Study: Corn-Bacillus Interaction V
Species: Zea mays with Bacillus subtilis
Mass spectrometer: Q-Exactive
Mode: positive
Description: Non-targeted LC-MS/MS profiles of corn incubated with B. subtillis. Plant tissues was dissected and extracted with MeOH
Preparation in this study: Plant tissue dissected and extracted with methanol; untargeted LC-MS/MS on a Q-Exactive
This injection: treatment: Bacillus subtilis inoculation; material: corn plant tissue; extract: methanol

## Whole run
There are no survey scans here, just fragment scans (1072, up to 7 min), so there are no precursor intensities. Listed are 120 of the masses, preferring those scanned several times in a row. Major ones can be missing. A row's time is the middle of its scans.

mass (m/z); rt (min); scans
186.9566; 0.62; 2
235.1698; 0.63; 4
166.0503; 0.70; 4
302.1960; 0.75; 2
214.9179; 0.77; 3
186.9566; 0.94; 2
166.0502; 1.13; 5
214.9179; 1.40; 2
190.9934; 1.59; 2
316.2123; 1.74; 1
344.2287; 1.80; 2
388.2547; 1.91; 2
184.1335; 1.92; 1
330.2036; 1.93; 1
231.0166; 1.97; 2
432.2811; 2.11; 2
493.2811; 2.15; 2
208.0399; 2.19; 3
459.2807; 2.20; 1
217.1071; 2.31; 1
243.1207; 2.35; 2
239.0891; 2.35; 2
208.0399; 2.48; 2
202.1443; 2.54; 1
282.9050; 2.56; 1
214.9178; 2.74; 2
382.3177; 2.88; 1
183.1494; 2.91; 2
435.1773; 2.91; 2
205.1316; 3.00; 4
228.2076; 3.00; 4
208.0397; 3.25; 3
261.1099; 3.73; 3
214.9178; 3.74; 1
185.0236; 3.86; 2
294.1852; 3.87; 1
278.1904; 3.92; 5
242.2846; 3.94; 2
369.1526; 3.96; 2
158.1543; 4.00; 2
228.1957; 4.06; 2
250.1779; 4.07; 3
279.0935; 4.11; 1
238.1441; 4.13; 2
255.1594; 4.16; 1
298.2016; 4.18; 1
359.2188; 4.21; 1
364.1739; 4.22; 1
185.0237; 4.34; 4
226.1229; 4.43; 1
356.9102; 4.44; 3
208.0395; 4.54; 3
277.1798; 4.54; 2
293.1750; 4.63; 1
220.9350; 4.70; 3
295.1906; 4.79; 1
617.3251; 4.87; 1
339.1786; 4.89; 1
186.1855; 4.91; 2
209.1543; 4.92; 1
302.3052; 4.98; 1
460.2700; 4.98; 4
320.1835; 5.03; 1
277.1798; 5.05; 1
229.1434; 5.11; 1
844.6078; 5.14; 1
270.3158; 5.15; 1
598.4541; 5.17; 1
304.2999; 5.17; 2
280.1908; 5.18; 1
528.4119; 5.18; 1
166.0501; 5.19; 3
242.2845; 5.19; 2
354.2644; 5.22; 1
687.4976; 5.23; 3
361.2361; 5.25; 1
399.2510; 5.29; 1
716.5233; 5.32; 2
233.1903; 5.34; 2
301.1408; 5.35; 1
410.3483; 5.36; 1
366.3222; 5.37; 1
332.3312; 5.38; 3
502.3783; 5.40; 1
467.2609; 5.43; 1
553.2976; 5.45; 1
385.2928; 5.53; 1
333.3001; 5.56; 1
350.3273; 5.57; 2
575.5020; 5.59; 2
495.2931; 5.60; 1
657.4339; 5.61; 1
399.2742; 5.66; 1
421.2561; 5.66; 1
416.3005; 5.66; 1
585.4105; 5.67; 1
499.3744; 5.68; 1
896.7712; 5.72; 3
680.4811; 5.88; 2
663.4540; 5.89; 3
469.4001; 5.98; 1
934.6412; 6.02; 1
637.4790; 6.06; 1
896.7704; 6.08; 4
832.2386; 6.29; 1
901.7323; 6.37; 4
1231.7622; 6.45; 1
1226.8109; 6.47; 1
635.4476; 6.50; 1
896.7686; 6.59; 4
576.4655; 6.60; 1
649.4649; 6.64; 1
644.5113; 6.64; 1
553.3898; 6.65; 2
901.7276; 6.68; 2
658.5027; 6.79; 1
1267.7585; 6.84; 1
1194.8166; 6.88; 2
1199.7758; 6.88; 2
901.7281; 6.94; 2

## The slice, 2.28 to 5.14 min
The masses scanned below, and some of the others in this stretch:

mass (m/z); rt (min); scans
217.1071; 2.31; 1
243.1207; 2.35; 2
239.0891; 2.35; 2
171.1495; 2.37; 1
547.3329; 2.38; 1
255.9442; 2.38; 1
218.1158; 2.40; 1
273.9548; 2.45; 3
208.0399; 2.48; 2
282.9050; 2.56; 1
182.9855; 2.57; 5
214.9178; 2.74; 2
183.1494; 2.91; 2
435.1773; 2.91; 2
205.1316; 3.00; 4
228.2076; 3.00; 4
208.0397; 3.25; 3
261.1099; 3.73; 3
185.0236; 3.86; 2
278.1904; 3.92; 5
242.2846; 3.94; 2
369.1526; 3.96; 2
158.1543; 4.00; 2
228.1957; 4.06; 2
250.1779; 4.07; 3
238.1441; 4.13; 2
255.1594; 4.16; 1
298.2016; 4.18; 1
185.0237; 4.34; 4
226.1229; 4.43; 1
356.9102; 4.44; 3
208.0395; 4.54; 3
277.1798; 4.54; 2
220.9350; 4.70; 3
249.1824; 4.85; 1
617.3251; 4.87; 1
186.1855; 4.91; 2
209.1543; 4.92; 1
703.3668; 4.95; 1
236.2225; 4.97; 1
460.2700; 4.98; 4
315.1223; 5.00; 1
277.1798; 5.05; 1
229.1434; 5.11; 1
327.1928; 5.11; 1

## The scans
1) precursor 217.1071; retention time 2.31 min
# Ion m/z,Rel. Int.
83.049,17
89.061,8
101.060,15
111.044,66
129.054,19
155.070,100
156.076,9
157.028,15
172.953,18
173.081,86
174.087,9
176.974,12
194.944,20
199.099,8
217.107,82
[M+H]+ of C10H16O5; best candidate, uncertain: Lactone G (AA-DEG), O=C1CCCCC(=O)OCCOCCO1.
Peaks:
83.049 C5H7O+
89.061 C4H9O2+
101.060 C5H9O2+
111.044 C6H7O2+
129.054 C6H9O3+
155.070 C8H11O3+
173.081 C8H13O4+
217.107 precursor
Structure candidates for C10H16O5 [M+H]+, most likely first:
62% Lactone G (AA-DEG), O=C1CCCCC(=O)OCCOCCO1
38% other

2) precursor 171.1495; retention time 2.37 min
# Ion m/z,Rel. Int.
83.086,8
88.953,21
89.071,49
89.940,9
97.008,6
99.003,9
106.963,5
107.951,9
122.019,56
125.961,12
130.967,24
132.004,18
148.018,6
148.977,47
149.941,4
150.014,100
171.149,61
Best ion formula, uncertain: C9H19N2O+. This ion alone may not settle the call. Some main peaks are unassigned, so the spectrum may be mixed.

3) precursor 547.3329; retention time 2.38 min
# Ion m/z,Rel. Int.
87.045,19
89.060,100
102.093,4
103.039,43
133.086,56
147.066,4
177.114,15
[M+H]+ of C24H50O13, probably dodecaethylene glycol, OCCOCCOCCOCCOCCOCCOCCOCCOCCOCCOCCOCCO. Class: Organooxygen compounds.
Peaks:
87.045 C4H7O2+
89.060 C4H9O2+ (piece *CCOCCO)
103.039 C4H7O3+
133.086 C6H13O3+ (piece *CCOCCOCCO)
Structure candidates for C24H50O13 [M+H]+, most likely first:
81% dodecaethylene glycol, OCCOCCOCCOCCOCCOCCOCCOCCOCCOCCOCCOCCO
19% other

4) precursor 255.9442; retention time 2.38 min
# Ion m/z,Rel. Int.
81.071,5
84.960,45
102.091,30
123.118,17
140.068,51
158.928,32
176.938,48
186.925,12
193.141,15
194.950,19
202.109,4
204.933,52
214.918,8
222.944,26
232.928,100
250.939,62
Likely inorganic or metal-containing ion.

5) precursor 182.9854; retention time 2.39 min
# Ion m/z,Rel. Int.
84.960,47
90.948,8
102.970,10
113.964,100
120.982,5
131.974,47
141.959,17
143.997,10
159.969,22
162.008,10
Likely inorganic or metal-containing ion.

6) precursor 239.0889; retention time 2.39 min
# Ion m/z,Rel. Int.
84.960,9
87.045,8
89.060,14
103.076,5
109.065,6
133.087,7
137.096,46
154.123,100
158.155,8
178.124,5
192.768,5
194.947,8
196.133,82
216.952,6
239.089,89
Comes out with scan 1, and the two masses fit one molecule, C10H16O5, as [M+H]+ there and [M+Na]+ here. The ion is then C10H16NaO5+.

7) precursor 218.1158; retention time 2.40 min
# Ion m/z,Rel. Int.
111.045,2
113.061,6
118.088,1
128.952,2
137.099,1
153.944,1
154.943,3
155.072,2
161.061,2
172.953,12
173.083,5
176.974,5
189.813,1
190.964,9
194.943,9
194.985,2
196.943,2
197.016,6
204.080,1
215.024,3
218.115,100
Best ion formula, uncertain: C11H17NNaO2+. A better scan would help confirm this.

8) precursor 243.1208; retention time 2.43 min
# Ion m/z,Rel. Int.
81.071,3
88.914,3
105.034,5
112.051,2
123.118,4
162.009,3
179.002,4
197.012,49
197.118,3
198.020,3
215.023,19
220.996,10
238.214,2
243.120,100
No formula scored well. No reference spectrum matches.

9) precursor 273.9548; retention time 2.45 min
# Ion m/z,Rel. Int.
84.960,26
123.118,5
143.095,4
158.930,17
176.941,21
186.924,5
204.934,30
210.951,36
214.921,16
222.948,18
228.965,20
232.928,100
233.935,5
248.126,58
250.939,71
Likely inorganic or metal-containing ion.

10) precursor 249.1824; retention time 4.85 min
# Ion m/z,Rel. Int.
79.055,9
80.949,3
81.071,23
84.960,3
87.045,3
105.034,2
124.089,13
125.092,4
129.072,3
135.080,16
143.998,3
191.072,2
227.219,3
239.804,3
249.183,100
Ion C14H26NaO2+, likely [M+Na]+ of C14H26O2; structure open. This ion alone may not settle the call.
Peaks:
79.055 C6H7+
81.071 C6H9+
87.045 C4H7O2+
249.183 precursor

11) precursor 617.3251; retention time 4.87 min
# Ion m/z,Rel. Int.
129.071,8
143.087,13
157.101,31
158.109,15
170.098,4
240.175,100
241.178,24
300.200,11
No formula scored well. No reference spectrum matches.

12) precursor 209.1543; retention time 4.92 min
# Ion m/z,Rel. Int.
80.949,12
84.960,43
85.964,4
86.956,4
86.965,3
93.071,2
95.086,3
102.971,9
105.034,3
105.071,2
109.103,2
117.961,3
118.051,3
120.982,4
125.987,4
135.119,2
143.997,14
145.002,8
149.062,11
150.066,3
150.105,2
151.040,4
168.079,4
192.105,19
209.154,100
Best ion formula, uncertain: C13H21O2+. The call may need more than this one scan.

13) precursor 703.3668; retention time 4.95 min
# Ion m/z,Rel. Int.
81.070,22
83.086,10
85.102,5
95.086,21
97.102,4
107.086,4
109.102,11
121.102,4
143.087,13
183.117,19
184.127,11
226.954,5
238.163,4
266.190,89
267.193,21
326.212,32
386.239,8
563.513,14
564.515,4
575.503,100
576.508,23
No formula scored well. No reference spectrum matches.

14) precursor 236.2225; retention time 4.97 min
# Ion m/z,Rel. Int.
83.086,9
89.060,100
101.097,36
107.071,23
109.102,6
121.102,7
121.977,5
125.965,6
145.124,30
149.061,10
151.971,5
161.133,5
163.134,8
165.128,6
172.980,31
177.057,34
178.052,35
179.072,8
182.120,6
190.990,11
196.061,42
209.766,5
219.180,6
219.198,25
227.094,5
[M+NH4]+ of C12H26O3; best candidate, uncertain: 1-[2-(2-butoxyethoxy)ethoxy]butane, CCCCOCCOCCOCCCC.

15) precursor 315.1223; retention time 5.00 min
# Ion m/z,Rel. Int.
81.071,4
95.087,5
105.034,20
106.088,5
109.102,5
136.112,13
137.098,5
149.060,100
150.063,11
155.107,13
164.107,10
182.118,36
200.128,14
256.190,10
[M+H]+ of C18H18O5, probably Diethylene glycol dibenzoate, O=C(OCCOCCOC(=O)c1ccccc1)c1ccccc1.
Peaks:
81.071 C6H9+
95.087 C7H11+
105.034 C7H5O+ benzoyl
109.102 C8H13+
149.060 C9H9O2+ (piece *CCOC(=O)c1ccccc1)
Structure candidates for C18H18O5 [M+H]+, most likely first:
83% Diethylene glycol dibenzoate, O=C(OCCOCCOC(=O)c1ccccc1)c1ccccc1
17% other

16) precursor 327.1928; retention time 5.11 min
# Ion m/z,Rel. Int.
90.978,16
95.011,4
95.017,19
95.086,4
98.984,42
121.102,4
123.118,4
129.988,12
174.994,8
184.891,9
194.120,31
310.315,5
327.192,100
Composition C19H28NaO3+; not identified further. This ion alone may not settle the call.

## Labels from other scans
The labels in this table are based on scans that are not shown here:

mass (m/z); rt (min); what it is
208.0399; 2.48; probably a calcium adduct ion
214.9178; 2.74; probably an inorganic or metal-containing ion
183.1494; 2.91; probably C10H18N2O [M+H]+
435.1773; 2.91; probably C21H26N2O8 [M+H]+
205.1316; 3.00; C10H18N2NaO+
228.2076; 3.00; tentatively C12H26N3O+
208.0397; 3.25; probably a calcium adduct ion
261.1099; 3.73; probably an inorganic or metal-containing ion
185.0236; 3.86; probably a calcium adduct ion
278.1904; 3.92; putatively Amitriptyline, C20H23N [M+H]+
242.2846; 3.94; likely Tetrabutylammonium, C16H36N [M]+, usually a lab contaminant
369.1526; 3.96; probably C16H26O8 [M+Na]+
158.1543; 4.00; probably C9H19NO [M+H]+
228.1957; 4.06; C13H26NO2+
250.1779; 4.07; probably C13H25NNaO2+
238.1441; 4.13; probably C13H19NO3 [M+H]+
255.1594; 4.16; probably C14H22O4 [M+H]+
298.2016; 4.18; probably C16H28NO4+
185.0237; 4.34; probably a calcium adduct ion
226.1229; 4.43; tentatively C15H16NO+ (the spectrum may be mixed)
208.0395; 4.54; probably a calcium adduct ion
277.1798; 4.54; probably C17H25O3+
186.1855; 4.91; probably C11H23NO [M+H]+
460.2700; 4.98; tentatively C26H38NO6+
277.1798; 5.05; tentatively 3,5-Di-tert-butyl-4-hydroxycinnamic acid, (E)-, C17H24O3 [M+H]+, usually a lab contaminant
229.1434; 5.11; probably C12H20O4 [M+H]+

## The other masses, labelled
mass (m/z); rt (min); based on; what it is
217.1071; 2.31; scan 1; tentatively Lactone G (AA-DEG), C10H16O5 [M+H]+, usually a lab contaminant
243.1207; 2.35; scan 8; unlabelled
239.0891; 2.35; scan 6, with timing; probably [M+Na]+ of the molecule that gives 217.1071 (tentatively Lactone G (AA-DEG)), usually a lab contaminant
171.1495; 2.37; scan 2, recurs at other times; tentatively C9H19N2O+ (the spectrum may be mixed) (perhaps background, or a peak's tail)
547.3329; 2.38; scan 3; likely dodecaethylene glycol, C24H50O13 [M+H]+, usually a lab contaminant
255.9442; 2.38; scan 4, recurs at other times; probably an inorganic or metal-containing ion (perhaps background, or a peak's tail)
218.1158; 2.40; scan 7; tentatively C11H17NNaO2+
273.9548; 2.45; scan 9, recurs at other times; probably an inorganic or metal-containing ion (perhaps background, or a peak's tail)
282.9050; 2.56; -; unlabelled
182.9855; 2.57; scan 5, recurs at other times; probably an inorganic or metal-containing ion (perhaps background, or a peak's tail)
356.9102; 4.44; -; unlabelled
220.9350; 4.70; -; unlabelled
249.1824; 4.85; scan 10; probably C14H26O2 [M+Na]+
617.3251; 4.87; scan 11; unlabelled
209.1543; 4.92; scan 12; tentatively C13H21O2+
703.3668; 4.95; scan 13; unlabelled
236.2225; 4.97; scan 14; tentatively 1-[2-(2-butoxyethoxy)ethoxy]butane, C12H26O3 [M+NH4]+, usually a lab contaminant
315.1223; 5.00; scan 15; likely Diethylene glycol dibenzoate, C18H18O5 [M+H]+, usually a lab contaminant
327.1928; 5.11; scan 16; probably C19H28NaO3+

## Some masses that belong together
- At 2.31 min, 2 masses probably come from one molecule, tentatively Lactone G (AA-DEG) (C10H16O5), usually a lab contaminant: 217.1071 [M+H]+ and 239.0891 [M+Na]+.